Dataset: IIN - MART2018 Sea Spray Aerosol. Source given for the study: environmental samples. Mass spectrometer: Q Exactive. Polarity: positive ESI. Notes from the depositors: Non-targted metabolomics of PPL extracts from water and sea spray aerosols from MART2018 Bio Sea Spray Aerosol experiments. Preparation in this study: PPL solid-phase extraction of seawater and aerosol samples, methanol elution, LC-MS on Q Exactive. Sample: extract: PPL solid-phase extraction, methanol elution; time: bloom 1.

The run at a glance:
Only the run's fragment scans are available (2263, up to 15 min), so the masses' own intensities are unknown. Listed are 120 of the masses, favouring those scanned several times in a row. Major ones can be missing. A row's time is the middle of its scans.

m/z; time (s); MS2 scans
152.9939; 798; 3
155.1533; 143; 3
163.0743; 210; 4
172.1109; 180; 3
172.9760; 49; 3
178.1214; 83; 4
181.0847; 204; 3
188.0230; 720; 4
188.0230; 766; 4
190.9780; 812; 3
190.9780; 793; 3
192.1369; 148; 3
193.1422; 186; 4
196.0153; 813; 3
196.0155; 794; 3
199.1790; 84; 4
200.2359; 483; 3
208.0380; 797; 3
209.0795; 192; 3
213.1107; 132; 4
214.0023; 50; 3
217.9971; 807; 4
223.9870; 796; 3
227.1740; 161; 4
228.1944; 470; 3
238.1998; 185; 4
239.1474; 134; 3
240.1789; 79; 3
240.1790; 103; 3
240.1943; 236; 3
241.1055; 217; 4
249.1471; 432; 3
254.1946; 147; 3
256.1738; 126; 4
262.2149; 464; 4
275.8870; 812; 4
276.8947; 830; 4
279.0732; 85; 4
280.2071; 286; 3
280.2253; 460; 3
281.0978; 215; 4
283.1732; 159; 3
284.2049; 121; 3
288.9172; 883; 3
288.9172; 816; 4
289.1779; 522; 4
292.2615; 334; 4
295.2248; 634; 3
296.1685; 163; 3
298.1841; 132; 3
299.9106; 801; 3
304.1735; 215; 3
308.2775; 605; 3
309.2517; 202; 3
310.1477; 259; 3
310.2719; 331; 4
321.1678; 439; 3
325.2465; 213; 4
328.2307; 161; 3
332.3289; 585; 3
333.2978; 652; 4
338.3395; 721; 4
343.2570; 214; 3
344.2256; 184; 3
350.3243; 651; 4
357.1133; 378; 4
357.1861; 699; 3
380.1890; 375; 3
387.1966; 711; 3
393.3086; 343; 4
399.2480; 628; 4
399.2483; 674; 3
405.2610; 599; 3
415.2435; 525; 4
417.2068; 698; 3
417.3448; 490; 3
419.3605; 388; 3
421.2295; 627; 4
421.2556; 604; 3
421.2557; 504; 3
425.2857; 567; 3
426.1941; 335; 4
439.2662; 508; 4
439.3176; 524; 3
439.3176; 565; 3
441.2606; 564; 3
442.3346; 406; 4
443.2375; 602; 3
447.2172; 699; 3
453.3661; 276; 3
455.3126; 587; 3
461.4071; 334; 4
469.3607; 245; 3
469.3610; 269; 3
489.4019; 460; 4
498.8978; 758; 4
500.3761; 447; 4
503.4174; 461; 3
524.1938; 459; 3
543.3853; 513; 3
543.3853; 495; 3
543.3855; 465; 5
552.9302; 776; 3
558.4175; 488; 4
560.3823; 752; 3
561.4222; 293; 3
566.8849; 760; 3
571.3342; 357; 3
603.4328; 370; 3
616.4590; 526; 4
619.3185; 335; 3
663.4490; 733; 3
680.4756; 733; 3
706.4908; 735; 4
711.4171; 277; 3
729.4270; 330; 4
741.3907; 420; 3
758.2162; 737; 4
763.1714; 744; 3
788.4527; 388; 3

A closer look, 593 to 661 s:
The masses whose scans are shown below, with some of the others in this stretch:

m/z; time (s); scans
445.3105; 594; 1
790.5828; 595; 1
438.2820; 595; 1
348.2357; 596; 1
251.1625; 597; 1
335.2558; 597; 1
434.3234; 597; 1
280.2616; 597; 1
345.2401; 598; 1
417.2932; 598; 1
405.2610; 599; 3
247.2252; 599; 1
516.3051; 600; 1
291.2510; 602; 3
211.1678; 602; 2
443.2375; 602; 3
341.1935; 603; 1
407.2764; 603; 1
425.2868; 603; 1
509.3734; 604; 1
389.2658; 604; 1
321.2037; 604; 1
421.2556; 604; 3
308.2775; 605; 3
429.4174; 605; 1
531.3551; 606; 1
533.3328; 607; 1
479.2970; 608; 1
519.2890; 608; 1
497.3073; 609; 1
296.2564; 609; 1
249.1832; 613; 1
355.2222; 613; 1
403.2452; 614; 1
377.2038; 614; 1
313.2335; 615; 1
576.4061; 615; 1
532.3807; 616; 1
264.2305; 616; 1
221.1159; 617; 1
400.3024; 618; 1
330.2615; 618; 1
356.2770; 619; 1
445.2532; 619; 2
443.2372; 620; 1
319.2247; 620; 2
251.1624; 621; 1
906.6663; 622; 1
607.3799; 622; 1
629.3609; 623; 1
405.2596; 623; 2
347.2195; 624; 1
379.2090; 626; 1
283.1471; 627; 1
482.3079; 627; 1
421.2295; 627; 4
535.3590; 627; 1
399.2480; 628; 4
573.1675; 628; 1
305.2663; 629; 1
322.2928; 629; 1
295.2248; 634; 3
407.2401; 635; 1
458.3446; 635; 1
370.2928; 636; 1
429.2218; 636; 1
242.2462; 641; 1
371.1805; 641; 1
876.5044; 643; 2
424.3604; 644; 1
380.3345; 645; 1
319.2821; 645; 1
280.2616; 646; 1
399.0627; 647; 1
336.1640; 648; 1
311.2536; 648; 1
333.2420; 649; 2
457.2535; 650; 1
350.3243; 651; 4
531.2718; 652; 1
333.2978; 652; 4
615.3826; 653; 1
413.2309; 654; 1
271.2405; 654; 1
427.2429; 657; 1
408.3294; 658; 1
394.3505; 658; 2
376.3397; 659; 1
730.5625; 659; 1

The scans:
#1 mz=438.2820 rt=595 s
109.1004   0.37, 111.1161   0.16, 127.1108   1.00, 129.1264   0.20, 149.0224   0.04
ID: Best ion formula, uncertain: C24H40NO6+. Confidence 0.85.
Peak assignments: 149.0224: C8H5O3+ | 129.1264: C8H17O+ | 127.1108: C8H15O+ | 111.1161: C8H15+ | 109.1004: C8H13+

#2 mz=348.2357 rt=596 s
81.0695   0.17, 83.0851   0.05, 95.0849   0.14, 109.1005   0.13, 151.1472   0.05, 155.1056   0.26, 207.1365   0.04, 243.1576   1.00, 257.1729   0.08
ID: Ion C17H34NO6+, likely [M+NH4]+ of C17H30O6; structure open. Confidence 0.83.
Peak assignments: 257.1729: C14H25O4+ loss of C3H9NO2 | 243.1576: C13H23O4+ | 155.1056: C9H15O2+ | 151.1472: C11H19+ | 109.1005: C8H13+ | 95.0849: C7H11+ | 83.0851: C6H11+ | 81.0695: C6H9+

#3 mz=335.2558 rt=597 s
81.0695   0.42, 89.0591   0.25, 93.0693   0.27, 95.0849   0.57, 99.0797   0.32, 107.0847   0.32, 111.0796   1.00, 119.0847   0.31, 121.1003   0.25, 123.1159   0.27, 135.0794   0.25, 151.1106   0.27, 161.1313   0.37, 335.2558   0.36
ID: Composition C21H35O3+; not identified further. May be an in-source fragment. Confidence 1.00.
Peak assignments: 335.2558: precursor | 161.1313: C12H17+ | 151.1106: C10H15O+ | 135.0794: C9H11O+ | 123.1159: C9H15+ | 121.1003: C9H13+ | 119.0847: C9H11+ | 111.0796: C7H11O+ | 107.0847: C8H11+ | 99.0797: C6H11O+ | 95.0849: C7H11+ | 93.0693: C7H9+ | 81.0695: C6H9+

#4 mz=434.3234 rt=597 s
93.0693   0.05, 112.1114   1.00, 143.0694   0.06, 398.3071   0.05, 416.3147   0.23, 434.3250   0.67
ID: Composition C26H44NO4+; not identified further. Confidence 1.00.
Peak assignments: 434.3250: precursor | 143.0694: C7H11O3+ | 112.1114: C7H14N+ | 93.0693: C7H9+

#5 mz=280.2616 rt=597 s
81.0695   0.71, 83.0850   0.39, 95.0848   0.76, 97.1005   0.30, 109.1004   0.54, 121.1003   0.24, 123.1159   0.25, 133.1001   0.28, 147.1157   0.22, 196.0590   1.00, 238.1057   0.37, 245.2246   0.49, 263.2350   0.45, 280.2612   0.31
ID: Composition C18H34NO+; not identified further. Confidence 1.00.
Peak assignments: 280.2612: precursor | 263.2350: C18H31O+ loss of NH3 | 245.2246: C18H29+ loss of H2O + NH3 | 147.1157: C11H15+ | 133.1001: C10H13+ | 123.1159: C9H15+ | 121.1003: C9H13+ | 109.1004: C8H13+ | 97.1005: C7H13+ | 95.0848: C7H11+ | 83.0850: C6H11+ | 81.0695: C6H9+

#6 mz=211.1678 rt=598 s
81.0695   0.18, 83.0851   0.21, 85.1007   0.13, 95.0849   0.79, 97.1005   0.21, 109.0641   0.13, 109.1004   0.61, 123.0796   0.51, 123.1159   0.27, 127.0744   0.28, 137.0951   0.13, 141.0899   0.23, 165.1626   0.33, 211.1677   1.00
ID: Ion C13H23O2+, likely [M+H]+ of C13H22O2; structure open. Confidence 0.99.
Peak assignments: 211.1677: precursor | 165.1626: C12H21+ loss of CH2O2 | 141.0899: C8H13O2+ loss of C5H10 | 137.0951: C9H13O+ loss of C4H10O | 127.0744: C7H11O2+ loss of C6H12 | 123.1159: C9H15+ loss of C4H8O2 | 123.0796: C8H11O+ loss of C5H12O | 109.1004: C8H13+ | 109.0641: C7H9O+ | 97.1005: C7H13+ | 95.0849: C7H11+ | 85.1007: C6H13+ | 83.0851: C6H11+ | 81.0695: C6H9+

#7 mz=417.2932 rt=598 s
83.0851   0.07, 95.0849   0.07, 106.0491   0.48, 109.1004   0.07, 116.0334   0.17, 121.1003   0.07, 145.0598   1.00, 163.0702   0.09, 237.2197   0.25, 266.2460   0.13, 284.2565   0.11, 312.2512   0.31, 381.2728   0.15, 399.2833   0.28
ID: Ion C21H41N2O6+, likely [M+H]+ of C21H40N2O6; structure open. Confidence 0.97. Likely class: Carboxylic acids and derivatives.
Peak assignments: 399.2833: C21H39N2O5+ loss of H2O | 381.2728: C21H37N2O4+ loss of 2 H2O | 312.2512: C18H34NO3+ | 284.2565: C17H34NO2+ | 266.2460: C17H32NO+ | 237.2197: C16H29O+ | 163.0702: C5H11N2O4+ | 145.0598: C5H9N2O3+ | 121.1003: C9H13+ | 116.0334: C4H6NO3+ | 109.1004: C8H13+ | 106.0491: C3H8NO3+ | 95.0849: C7H11+ | 83.0851: C6H11+
Candidates for C21H40N2O6 [M+H]+, with the chance of each: 0.15 CCCCCCCCCCCCCC(O)CC(=O)NCC(=O)NC(CO)C(=O)O (in silico) | 0.06 CC(C)CCCCCCCCCCC(O)CC(=O)NCC(=O)NC(CO)C(=O)O (in silico) | 0.79 not listed

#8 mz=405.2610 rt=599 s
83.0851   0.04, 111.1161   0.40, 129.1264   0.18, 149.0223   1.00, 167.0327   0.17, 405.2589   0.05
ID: Composition C24H37O5+; not identified further. Confidence 0.99.
Peak assignments: 405.2589: precursor | 167.0327: C8H7O4+ | 149.0223: C8H5O3+ | 129.1264: C8H17O+ | 111.1161: C8H15+ | 83.0851: C6H11+

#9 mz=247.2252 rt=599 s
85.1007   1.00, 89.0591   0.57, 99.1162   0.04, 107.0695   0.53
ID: Ion C14H31O3+, likely [M+H]+ of C14H30O3; structure open. Confidence 0.97.
Peak assignments: 107.0695: C4H11O3+ | 99.1162: C7H15+ | 85.1007: C6H13+
Candidates for C14H30O3 [M+H]+, with the chance of each: 0.37 2-(2-decoxyethoxy)ethanol, CCCCCCCCCCOCCOCCO | 0.63 not listed

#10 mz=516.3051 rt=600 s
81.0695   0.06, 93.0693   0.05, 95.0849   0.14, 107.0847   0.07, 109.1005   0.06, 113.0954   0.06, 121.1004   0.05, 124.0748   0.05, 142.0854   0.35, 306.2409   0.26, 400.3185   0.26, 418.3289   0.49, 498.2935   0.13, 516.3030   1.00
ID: Best ion formula, uncertain: C26H47NO7P+. Confidence 0.82.
Peak assignments: 516.3030: precursor | 498.2935: C26H45NO6P+ loss of H2O | 418.3289: C26H44NO3+ loss of H3PO4 | 306.2409: C19H32NO2+ | 142.0854: C7H12NO2+ | 124.0748: C7H10NO+ | 121.1004: C9H13+ | 113.0954: C7H13O+ | 109.1005: C8H13+ | 107.0847: C8H11+ | 95.0849: C7H11+ | 93.0693: C7H9+ | 81.0695: C6H9+

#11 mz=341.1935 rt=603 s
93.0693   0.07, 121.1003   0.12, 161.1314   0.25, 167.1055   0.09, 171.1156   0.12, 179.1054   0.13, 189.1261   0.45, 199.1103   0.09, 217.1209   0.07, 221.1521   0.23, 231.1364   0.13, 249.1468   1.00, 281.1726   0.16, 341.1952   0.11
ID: Ion C18H29O6+, likely [M+H]+ of C18H28O6; structure open. Confidence 0.87.
Peak assignments: 341.1952: precursor | 281.1726: C16H25O4+ loss of C2H4O2 | 249.1468: C15H21O3+ loss of C3H8O3 | 231.1364: C15H19O2+ | 221.1521: C14H21O2+ | 189.1261: C13H17O+ | 179.1054: C11H15O2+ | 171.1156: C13H15+ | 167.1055: C10H15O2+ | 161.1314: C12H17+ | 121.1003: C9H13+ | 93.0693: C7H9+

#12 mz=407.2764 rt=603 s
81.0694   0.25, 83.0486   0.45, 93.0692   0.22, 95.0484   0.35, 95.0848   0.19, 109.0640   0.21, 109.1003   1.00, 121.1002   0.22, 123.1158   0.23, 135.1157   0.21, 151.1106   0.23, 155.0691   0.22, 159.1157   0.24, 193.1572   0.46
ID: Composition C24H39O5+; not identified further. Confidence 1.00.
Peak assignments: 193.1572: C13H21O+ | 159.1157: C12H15+ | 155.0691: C8H11O3+ | 151.1106: C10H15O+ | 135.1157: C10H15+ | 123.1158: C9H15+ | 121.1002: C9H13+ | 109.1003: C8H13+ | 109.0640: C7H9O+ | 95.0848: C7H11+ | 95.0484: C6H7O+ | 93.0692: C7H9+ | 83.0486: C5H7O+ | 81.0694: C6H9+

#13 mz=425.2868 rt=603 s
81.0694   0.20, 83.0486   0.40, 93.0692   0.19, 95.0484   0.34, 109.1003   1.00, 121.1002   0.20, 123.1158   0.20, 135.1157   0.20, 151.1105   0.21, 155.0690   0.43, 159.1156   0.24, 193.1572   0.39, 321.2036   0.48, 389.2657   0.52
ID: Composition C24H41O6+; not identified further. Confidence 1.00.
Peak assignments: 389.2657: C24H37O4+ loss of 2 H2O | 321.2036: C19H29O4+ | 193.1572: C13H21O+ | 159.1156: C12H15+ | 155.0690: C8H11O3+ | 151.1105: C10H15O+ | 135.1157: C10H15+ | 123.1158: C9H15+ | 121.1002: C9H13+ | 109.1003: C8H13+ | 95.0484: C6H7O+ | 93.0692: C7H9+ | 83.0486: C5H7O+ | 81.0694: C6H9+

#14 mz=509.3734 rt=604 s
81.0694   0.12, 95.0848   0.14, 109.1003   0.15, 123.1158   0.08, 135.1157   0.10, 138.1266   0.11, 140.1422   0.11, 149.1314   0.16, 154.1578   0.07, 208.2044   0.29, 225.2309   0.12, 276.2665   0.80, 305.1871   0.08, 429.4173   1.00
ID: Best ion formula, uncertain: C29H53N2O3S+. Confidence 0.81.
Peak assignments: 429.4173: C29H53N2+ loss of SO3 | 305.1871: C14H29N2O3S+ | 276.2665: C19H34N+ | 225.2309: C14H29N2+ | 208.2044: C14H26N+ | 154.1578: C10H20N+ | 149.1314: C11H17+ | 140.1422: C9H18N+ | 138.1266: C9H16N+ | 135.1157: C10H15+ | 123.1158: C9H15+ | 109.1003: C8H13+ | 95.0848: C7H11+ | 81.0694: C6H9+

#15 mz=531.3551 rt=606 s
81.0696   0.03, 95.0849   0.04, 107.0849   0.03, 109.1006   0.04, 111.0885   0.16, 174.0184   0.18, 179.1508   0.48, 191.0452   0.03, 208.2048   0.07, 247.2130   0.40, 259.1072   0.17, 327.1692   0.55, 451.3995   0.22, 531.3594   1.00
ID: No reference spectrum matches. No confident formula. Losses from the precursor: SO3 to 451.3995. Fragments with one fitting formula: 109.1006 C8H13+, 107.0849 C8H11+, 95.0849 C7H11+, 81.0696 C6H9+.

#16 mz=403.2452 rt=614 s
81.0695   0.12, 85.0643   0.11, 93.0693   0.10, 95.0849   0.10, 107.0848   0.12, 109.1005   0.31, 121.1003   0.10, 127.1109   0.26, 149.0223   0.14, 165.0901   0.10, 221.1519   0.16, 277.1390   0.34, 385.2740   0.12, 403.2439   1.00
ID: Composition C24H35O5+; not identified further. Confidence 1.00.
Peak assignments: 403.2439: precursor | 221.1519: C14H21O2+ | 165.0901: C10H13O2+ | 149.0223: C8H5O3+ | 127.1109: C8H15O+ | 121.1003: C9H13+ | 109.1005: C8H13+ | 107.0848: C8H11+ | 95.0849: C7H11+ | 93.0693: C7H9+ | 85.0643: C5H9O+ | 81.0695: C6H9+
Candidates for C24H34O5 [M+H]+, with the chance of each: 0.16 Gamabufotalin, CC12CCC(O)CC1CCC1C2C(O)CC2(C)C(c3ccc(=O)oc3)CCC12O | 0.07 Aspernidgulene B1, CCC(C)C(=O)C(C)=CC(C)=CC=CC=CC1(C)C(C)C(=O)OC1C(C)C(=O)O | 0.77 not listed

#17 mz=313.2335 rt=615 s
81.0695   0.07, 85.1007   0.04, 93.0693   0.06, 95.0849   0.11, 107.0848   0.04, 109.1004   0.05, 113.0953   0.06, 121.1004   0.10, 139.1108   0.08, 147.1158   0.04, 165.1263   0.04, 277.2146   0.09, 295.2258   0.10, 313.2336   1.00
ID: Best ion formula, uncertain: C16H34NaO4+. Another ion of the same compound would help confirm this. Confidence 0.66.
Peak assignments: 313.2336: precursor | 165.1263: C11H17O+ | 147.1158: C11H15+ | 139.1108: C9H15O+ | 121.1004: C9H13+ | 113.0953: C7H13O+ | 109.1004: C8H13+ | 107.0848: C8H11+ | 95.0849: C7H11+ | 93.0693: C7H9+ | 85.1007: C6H13+ | 81.0695: C6H9+

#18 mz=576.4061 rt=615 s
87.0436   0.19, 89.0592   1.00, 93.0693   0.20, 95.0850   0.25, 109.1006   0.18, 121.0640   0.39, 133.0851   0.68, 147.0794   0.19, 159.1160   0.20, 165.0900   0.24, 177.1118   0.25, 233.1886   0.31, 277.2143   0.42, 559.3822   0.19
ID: [M+NH4]+ of C30H54O9; a weak lead is CCCCCCCCc1ccc(OCCOCCOCCOCCOCCOCCOCCOCCO)cc1 or something close to it. Confidence 0.51.
Peak assignments: 277.2143: C18H29O2+ | 233.1886: C16H25O+ | 177.1118: C8H17O4+ | 165.0900: C10H13O2+ | 159.1160: C12H15+ | 147.0794: C10H11O+ | 133.0851: C6H13O3+ | 121.0640: C8H9O+ | 109.1006: C8H13+ | 95.0850: C7H11+ | 93.0693: C7H9+ | 89.0592: C4H9O2+ | 87.0436: C4H7O2+

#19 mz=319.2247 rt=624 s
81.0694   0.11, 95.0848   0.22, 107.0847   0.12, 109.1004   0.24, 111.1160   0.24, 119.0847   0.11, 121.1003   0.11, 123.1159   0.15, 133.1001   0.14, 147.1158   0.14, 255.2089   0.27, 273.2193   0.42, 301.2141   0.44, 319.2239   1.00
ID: Composition C20H31O3+; not identified further. Confidence 1.00.
Peak assignments: 319.2239: precursor | 301.2141: C20H29O2+ loss of H2O | 273.2193: C19H29O+ loss of CH2O2 | 255.2089: C19H27+ loss of CH2O2 + H2O | 147.1158: C11H15+ | 133.1001: C10H13+ | 123.1159: C9H15+ | 121.1003: C9H13+ | 119.0847: C9H11+ | 111.1160: C8H15+ | 109.1004: C8H13+ | 107.0847: C8H11+ | 95.0848: C7H11+ | 81.0694: C6H9+

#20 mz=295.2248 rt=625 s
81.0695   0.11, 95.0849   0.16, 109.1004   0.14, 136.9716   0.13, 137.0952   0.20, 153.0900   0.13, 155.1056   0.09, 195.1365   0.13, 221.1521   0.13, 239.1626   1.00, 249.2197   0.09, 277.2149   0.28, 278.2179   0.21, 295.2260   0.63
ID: Composition C18H31O3+; not identified further. Confidence 1.00.
Peak assignments: 295.2260: precursor | 277.2149: C18H29O2+ loss of H2O | 249.2197: C17H29O+ loss of CH2O2 | 239.1626: C14H23O3+ loss of C4H8 | 221.1521: C14H21O2+ loss of C4H10O | 195.1365: C12H19O2+ | 155.1056: C9H15O2+ | 153.0900: C9H13O2+ | 137.0952: C9H13O+ | 109.1004: C8H13+ | 95.0849: C7H11+ | 81.0695: C6H9+

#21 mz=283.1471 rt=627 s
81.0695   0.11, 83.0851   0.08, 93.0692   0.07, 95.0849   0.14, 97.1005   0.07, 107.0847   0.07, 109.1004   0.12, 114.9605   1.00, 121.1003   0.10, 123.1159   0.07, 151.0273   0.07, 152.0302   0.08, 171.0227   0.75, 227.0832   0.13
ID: Ion C12H28O3PS+, likely [M+H]+ of C12H27O3PS; structure open. Confidence 0.88.
Peak assignments: 171.0227: C4H12O3PS+ | 123.1159: C9H15+ | 121.1003: C9H13+ | 114.9605: H4O3PS+ | 109.1004: C8H13+ | 107.0847: C8H11+ | 97.1005: C7H13+ | 95.0849: C7H11+ | 93.0692: C7H9+ | 83.0851: C6H11+ | 81.0695: C6H9+

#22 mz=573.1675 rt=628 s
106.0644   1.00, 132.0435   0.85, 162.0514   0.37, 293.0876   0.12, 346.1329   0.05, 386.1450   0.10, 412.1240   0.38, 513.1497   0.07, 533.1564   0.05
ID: Tentatively O=C(Nc1ccc(Cc2ccc(NC(=O)Nc3ccccc3C(F)(F)F)cc2)cc1)Nc1ccccc1C(F)(F)F (C29H22F6N4O2, [M+H]+). Confidence 0.56. Likely class: Benzene and substituted derivatives.
Peak assignments: 412.1240: C22H17F3N3O2+ | 293.0876: C15H12F3N2O+ | 162.0514: C7H7F3N+ | 132.0435: C8H6NO+ | 106.0644: C7H8N+
Candidates for C29H22F6N4O2 [M+H]+, with the chance of each: 0.56 O=C(Nc1ccc(Cc2ccc(NC(=O)Nc3ccccc3C(F)(F)F)cc2)cc1)Nc1ccccc1C(F)(F)F | 0.11 O=C(Nc1ccc(Cc2ccc(NC(=O)Nc3cccc(C(F)(F)F)c3)cc2)cc1)Nc1cccc(C(F)(F)F)c1 | 0.33 not listed

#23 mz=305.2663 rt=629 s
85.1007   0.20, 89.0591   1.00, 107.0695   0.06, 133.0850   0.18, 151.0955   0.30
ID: [M+H]+ of C17H36O4; probably 2-[2-(2-undecoxyethoxy)ethoxy]ethanol, CCCCCCCCCCCOCCOCCOCCO or a near isomer. Confidence 0.71.
Peak assignments: 151.0955: C6H15O4+ | 107.0695: C4H11O3+ | 85.1007: C6H13+

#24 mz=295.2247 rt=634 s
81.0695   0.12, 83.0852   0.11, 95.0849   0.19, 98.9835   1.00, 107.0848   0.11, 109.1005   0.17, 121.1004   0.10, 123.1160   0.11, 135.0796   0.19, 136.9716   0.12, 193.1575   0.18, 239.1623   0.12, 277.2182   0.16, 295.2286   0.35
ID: Composition C18H31O3+; not identified further. Confidence 1.00.
Peak assignments: 239.1623: C14H23O3+ loss of C4H8 | 193.1575: C13H21O+ | 135.0796: C9H11O+ | 123.1160: C9H15+ | 121.1004: C9H13+ | 109.1005: C8H13+ | 107.0848: C8H11+ | 95.0849: C7H11+ | 83.0852: C6H11+ | 81.0695: C6H9+

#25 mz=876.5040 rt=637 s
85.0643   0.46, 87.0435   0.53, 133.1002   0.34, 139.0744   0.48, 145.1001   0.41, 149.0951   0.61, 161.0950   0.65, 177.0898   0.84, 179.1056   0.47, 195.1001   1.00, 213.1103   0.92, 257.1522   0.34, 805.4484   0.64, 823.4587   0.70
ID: [M+NH4]+ of C47H70O14; a weak lead is CC1=CC(C)CC2(C)CCC(O2)C23CCC(C)(CC(O2)C2OC(C)(CC2=O)C2OC4(CCCC(O4)C(C)C(=O)OC4CC(C5(O)OCCC(C)C5O)OC4C=C1)CCC2O)O3 or something close to it. Confidence 0.51.
Peak assignments: 823.4587: C47H67O12+ loss of 2 H2O + NH3 | 805.4484: C47H65O11+ | 257.1522: C17H21O2+ | 213.1103: C11H17O4+ | 195.1001: C11H15O3+ | 179.1056: C11H15O2+ | 177.0898: C11H13O2+ | 161.0950: C11H13O+ | 149.0951: C10H13O+ | 145.1001: C11H13+ | 139.0744: C8H11O2+ | 133.1002: C10H13+ | 87.0435: C4H7O2+ | 85.0643: C5H9O+

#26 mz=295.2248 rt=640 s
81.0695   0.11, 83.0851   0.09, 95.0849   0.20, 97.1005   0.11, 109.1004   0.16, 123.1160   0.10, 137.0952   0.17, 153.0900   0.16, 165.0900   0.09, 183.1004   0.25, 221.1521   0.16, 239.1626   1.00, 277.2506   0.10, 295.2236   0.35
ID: Composition C18H31O3+; not identified further. Confidence 1.00.
Peak assignments: 295.2236: precursor | 239.1626: C14H23O3+ loss of C4H8 | 221.1521: C14H21O2+ loss of C4H10O | 183.1004: C10H15O3+ | 165.0900: C10H13O2+ | 153.0900: C9H13O2+ | 137.0952: C9H13O+ | 123.1160: C9H15+ | 109.1004: C8H13+ | 97.1005: C7H13+ | 95.0849: C7H11+ | 83.0851: C6H11+ | 81.0695: C6H9+

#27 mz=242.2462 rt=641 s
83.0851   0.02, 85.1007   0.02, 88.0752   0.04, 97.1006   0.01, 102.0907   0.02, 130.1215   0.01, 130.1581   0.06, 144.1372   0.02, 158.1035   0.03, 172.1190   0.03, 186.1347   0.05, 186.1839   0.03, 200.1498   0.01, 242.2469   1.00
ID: Ion C15H32NO+, likely [M+H]+ of C15H31NO; structure open. Confidence 0.74.
Peak assignments: 242.2469: precursor | 186.1839: C11H24NO+ loss of C4H8 | 144.1372: C8H18NO+ loss of C7H14 | 130.1581: C8H20N+ | 130.1215: C7H16NO+ | 102.0907: C5H12NO+ | 97.1006: C7H13+ | 88.0752: C4H10NO+ | 85.1007: C6H13+ | 83.0851: C6H11+

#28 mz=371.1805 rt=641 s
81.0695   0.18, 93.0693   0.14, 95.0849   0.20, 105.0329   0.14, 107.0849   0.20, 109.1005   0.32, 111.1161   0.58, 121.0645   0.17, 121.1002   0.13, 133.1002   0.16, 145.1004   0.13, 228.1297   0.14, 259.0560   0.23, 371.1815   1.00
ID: Best ion formula, uncertain: C20H28NaO5+. Confidence 0.71.
Peak assignments: 371.1815: precursor | 259.0560: C12H12NaO5+ | 145.1004: C11H13+ | 133.1002: C10H13+ | 121.1002: C9H13+ | 121.0645: C8H9O+ | 111.1161: C8H15+ | 109.1005: C8H13+ | 107.0849: C8H11+ | 105.0329: C7H5O+ | 95.0849: C7H11+ | 93.0693: C7H9+ | 81.0695: C6H9+

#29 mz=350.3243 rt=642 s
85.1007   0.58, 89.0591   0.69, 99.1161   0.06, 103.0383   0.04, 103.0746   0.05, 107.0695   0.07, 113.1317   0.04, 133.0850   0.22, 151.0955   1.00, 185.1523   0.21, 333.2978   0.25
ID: [M+NH4]+ of C19H40O4; a weak lead is 2-[2-(2-tridecoxyethoxy)ethoxy]ethanol, CCCCCCCCCCCCCOCCOCCOCCO or something close to it. Confidence 0.57.
Peak assignments: 333.2978: C19H41O4+ loss of NH3 | 185.1523: C11H21O2+ | 151.0955: C6H15O4+ | 113.1317: C8H17+ | 107.0695: C4H11O3+ | 103.0746: C5H11O2+ | 103.0383: C4H7O3+ | 99.1161: C7H15+ | 85.1007: C6H13+

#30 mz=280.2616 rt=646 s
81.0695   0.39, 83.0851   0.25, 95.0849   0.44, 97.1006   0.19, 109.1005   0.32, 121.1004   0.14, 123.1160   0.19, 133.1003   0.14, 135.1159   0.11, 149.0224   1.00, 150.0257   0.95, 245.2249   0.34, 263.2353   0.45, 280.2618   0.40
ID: Composition C18H34NO+; not identified further. Confidence 0.97. Likely class: Fatty Acyls.
Peak assignments: 280.2618: precursor | 263.2353: C18H31O+ loss of NH3 | 245.2249: C18H29+ loss of H2O + NH3 | 135.1159: C10H15+ | 133.1003: C10H13+ | 123.1160: C9H15+ | 121.1004: C9H13+ | 109.1005: C8H13+ | 97.1006: C7H13+ | 95.0849: C7H11+ | 83.0851: C6H11+ | 81.0695: C6H9+

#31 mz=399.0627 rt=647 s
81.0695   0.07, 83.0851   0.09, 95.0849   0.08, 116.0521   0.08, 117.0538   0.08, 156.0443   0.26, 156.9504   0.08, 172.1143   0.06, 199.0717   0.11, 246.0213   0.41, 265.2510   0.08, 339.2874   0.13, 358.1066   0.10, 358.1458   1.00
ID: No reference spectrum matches. No confident formula. Fragments with one fitting formula: 117.0538 C5H9O3+, 95.0849 C7H11+, 83.0851 C6H11+, 81.0695 C6H9+.

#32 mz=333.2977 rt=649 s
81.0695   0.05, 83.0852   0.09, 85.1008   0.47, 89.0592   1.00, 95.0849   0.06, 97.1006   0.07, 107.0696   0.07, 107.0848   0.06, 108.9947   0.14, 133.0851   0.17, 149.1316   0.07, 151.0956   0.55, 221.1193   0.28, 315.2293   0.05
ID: Elutes with scan 29, and the two masses fit one molecule, C19H40O4, as [M+NH4]+ there and [M+H]+ here. The ion is then C19H41O4+.
Peak assignments: 151.0956: C6H15O4+ | 149.1316: C11H17+ | 107.0848: C8H11+ | 107.0696: C4H11O3+ | 97.1006: C7H13+ | 95.0849: C7H11+ | 85.1008: C6H13+ | 83.0852: C6H11+ | 81.0695: C6H9+
Candidates for C19H40O4 [M+H]+, with the chance of each: 0.51 2-[2-(2-tridecoxyethoxy)ethoxy]ethanol, CCCCCCCCCCCCCOCCOCCOCCO | 0.49 not listed

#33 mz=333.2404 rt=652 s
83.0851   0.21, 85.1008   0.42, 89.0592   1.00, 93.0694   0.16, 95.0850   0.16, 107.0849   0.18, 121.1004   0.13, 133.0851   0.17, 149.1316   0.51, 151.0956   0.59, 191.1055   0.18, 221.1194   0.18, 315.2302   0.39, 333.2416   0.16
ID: Composition C21H33O3+; not identified further. Confidence 0.99.
Peak assignments: 333.2416: precursor | 315.2302: C21H31O2+ loss of H2O | 191.1055: C12H15O2+ | 149.1316: C11H17+ | 121.1004: C9H13+ | 107.0849: C8H11+ | 95.0850: C7H11+ | 93.0694: C7H9+ | 85.1008: C6H13+ | 83.0851: C6H11+

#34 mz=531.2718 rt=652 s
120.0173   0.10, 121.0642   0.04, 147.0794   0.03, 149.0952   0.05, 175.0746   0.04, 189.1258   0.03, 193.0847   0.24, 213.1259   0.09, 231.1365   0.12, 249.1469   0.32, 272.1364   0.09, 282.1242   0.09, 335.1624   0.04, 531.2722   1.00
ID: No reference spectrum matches. Candidate ion formulas, none certain: C28H44NaO6S+ 0.23. Fragments with one fitting formula: 149.0952 C10H13O+, 121.0642 C8H9O+.

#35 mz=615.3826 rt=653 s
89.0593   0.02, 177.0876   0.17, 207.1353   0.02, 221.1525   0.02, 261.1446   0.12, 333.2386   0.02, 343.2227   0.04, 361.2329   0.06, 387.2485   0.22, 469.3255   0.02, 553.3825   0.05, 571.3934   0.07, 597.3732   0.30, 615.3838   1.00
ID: Ion C34H56NaO8+, likely [M+Na]+ of C34H56O8; structure open. Confidence 0.70.
Peak assignments: 615.3838: precursor | 597.3732: C34H54NaO7+ loss of H2O | 571.3934: C33H56NaO6+ loss of CO2 | 553.3825: C33H54NaO5+ loss of CH2O3 | 469.3255: C28H46NaO4+ | 387.2485: C22H36NaO4+ | 361.2329: C20H34NaO4+ | 343.2227: C20H32NaO3+ | 333.2386: C19H34NaO3+ | 261.1446: C14H22NaO3+ | 221.1525: C14H21O2+ | 177.0876: C9H14NaO2+

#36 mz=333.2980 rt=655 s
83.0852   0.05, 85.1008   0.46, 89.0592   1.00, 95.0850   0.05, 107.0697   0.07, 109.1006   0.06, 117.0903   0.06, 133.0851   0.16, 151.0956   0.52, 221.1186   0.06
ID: This mass peaks at the same time as that of scan 29, and together they fit one molecule, C19H40O4, as [M+NH4]+ there and [M+H]+ here. So this ion is probably C19H41O4+.
Peak assignments: 151.0956: C6H15O4+ | 117.0903: C6H13O2+ | 109.1006: C8H13+ | 107.0697: C4H11O3+ | 95.0850: C7H11+ | 85.1008: C6H13+ | 83.0852: C6H11+

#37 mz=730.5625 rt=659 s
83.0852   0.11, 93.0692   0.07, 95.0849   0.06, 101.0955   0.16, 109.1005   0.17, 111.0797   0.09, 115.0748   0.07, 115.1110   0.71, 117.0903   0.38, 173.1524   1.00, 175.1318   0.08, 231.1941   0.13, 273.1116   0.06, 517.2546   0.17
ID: Best ion formula, uncertain: C37H80NO12+. Confidence 0.56.
Peak assignments: 231.1941: C13H27O3+ | 175.1318: C9H19O3+ | 173.1524: C10H21O2+ | 117.0903: C6H13O2+ | 115.1110: C7H15O+ | 115.0748: C6H11O2+ | 111.0797: C7H11O+ | 109.1005: C8H13+ | 101.0955: C6H13O+ | 95.0849: C7H11+ | 93.0692: C7H9+ | 83.0852: C6H11+

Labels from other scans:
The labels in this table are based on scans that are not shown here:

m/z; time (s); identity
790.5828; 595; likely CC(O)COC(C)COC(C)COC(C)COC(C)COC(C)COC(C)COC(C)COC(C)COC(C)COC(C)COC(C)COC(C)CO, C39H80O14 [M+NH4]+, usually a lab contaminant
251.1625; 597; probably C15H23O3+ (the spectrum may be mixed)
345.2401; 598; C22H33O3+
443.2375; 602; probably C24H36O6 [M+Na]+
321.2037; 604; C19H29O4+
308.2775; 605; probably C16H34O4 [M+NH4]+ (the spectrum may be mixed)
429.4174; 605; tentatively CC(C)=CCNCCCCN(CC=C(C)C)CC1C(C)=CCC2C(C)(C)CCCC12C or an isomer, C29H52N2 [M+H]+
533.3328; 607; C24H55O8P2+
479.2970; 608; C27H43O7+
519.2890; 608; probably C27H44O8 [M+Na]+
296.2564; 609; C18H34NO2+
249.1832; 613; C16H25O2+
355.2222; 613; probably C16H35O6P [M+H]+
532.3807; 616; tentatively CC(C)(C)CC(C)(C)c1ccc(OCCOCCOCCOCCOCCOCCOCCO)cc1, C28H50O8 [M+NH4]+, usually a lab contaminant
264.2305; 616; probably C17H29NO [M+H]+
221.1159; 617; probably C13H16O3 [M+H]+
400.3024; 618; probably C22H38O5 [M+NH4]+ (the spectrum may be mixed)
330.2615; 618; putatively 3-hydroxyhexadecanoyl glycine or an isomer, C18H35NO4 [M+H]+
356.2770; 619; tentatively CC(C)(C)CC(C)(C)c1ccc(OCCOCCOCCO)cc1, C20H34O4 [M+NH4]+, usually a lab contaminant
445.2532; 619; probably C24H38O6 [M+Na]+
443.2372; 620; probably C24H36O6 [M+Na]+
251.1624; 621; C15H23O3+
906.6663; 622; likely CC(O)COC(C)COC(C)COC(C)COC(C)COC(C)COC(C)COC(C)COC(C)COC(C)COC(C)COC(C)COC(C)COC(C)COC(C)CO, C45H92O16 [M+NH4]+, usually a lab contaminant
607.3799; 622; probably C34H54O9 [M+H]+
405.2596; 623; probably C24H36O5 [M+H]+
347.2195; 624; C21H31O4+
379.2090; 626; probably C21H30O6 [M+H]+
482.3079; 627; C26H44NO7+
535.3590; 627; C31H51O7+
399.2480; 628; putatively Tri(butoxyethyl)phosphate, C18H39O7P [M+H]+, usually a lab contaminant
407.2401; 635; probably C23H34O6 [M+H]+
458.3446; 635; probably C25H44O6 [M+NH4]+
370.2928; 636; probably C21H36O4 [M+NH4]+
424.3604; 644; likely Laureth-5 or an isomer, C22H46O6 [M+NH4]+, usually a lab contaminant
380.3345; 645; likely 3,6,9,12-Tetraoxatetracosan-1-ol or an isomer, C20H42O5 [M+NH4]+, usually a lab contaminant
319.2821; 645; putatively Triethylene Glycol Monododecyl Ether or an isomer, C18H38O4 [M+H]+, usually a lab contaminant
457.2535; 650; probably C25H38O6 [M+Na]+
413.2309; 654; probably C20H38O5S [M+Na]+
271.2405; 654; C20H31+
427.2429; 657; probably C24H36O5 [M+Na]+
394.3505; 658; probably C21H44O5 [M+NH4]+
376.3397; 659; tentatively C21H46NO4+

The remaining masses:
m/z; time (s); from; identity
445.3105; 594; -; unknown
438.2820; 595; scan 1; tentatively C24H40NO6+
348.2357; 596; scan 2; probably C17H30O6 [M+NH4]+
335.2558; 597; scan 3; C21H35O3+
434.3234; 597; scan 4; C26H44NO4+
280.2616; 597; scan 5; C18H34NO+
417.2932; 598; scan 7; probably C21H40N2O6 [M+H]+
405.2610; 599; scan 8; C24H37O5+
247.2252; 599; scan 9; probably C14H30O3 [M+H]+
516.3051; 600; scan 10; tentatively C26H47NO7P+
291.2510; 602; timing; probably [M+H]+ of the molecule that gives 308.2775 (C16H34O4)
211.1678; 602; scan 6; probably C13H22O2 [M+H]+
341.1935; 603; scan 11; probably C18H28O6 [M+H]+
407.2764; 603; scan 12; C24H39O5+
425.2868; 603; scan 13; C24H41O6+
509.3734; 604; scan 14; tentatively C29H53N2O3S+
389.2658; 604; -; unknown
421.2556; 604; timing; probably [M+H]+ of the molecule that gives 443.2375 (C24H36O6)
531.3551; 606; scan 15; unknown
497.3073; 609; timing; probably [M+H]+ of the molecule that gives 519.2890 (C27H44O8)
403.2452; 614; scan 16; C24H35O5+
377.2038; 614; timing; probably [M+Na]+ of the molecule that gives 355.2222 (C16H35O6P)
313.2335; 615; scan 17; tentatively C16H34NaO4+
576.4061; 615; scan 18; tentatively CCCCCCCCc1ccc(OCCOCCOCCOCCOCCOCCOCCOCCO)cc1 or an isomer, C30H54O9 [M+NH4]+, usually a lab contaminant
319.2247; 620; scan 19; C20H31O3+
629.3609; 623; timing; probably [M+Na]+ of the molecule that gives 607.3799 (C34H54O9)
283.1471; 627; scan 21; probably C12H27O3PS [M+H]+
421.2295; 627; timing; probably [M+Na]+ of the molecule that gives 399.2480 (putatively Tri(butoxyethyl)phosphate), usually a lab contaminant
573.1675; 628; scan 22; tentatively O=C(Nc1ccc(Cc2ccc(NC(=O)Nc3ccccc3C(F)(F)F)cc2)cc1)Nc1ccccc1C(F)(F)F, C29H22F6N4O2 [M+H]+
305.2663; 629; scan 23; likely 2-[2-(2-undecoxyethoxy)ethoxy]ethanol or an isomer, C17H36O4 [M+H]+, usually a lab contaminant
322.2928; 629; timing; probably [M+NH4]+ of the molecule that gives 305.2663 (likely 2-[2-(2-undecoxyethoxy)ethoxy]ethanol or an isomer), usually a lab contaminant
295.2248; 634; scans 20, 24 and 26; C18H31O3+
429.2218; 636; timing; probably [M+Na]+ of the molecule that gives 407.2401 (C23H34O6)
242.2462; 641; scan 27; probably C15H31NO [M+H]+
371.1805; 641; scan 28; tentatively C20H28NaO5+
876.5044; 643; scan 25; tentatively CC1=CC(C)CC2(C)CCC(O2)C23CCC(C)(CC(O2)C2OC(C)(CC2=O)C2OC4(CCCC(O4)C(C)C(=O)OC4CC(C5(O)OCCC(C)C5O)OC4C=C1)CCC2O)O3 or an isomer, C47H70O14 [M+NH4]+
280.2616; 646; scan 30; C18H34NO+
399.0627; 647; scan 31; unknown
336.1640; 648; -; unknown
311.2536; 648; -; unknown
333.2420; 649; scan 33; C21H33O3+
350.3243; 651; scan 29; tentatively 2-[2-(2-tridecoxyethoxy)ethoxy]ethanol or an isomer, C19H40O4 [M+NH4]+, usually a lab contaminant
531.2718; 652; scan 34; unknown
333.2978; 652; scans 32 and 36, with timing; probably [M+H]+ of the molecule that gives 350.3243 (tentatively 2-[2-(2-tridecoxyethoxy)ethoxy]ethanol or an isomer), usually a lab contaminant
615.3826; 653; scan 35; probably C34H56O8 [M+Na]+
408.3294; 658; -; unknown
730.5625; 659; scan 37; tentatively C37H80NO12+

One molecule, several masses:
- At 602 s, 2 masses probably come from one molecule, C24H36O6: 443.2375 [M+Na]+ and 421.2556 [M+H]+.
- At 605 s, 2 masses probably come from one molecule, C16H34O4: 308.2775 [M+NH4]+ and 291.2510 [M+H]+.
- At 608 s, 2 masses probably come from one molecule, C27H44O8: 519.2890 [M+Na]+ and 497.3073 [M+H]+.
- At 613 s, 2 masses probably come from one molecule, C16H35O6P: 355.2222 [M+H]+ and 377.2038 [M+Na]+.
- At 622 s, 2 masses probably come from one molecule, C34H54O9: 607.3799 [M+H]+ and 629.3609 [M+Na]+.
- At 628 s, 2 masses probably come from one molecule, putatively Tri(butoxyethyl)phosphate (C18H39O7P), usually a lab contaminant: 399.2480 [M+H]+ and 421.2295 [M+Na]+.
- At 629 s, 2 masses probably come from one molecule, likely 2-[2-(2-undecoxyethoxy)ethoxy]ethanol or an isomer (C17H36O4), usually a lab contaminant: 305.2663 [M+H]+ and 322.2928 [M+NH4]+.
- At 635 s, 2 masses probably come from one molecule, C23H34O6: 407.2401 [M+H]+ and 429.2218 [M+Na]+.
- At 651 s, 2 masses probably come from one molecule, tentatively 2-[2-(2-tridecoxyethoxy)ethoxy]ethanol or an isomer (C19H40O4), usually a lab contaminant: 350.3243 [M+NH4]+ and 333.2978 [M+H]+.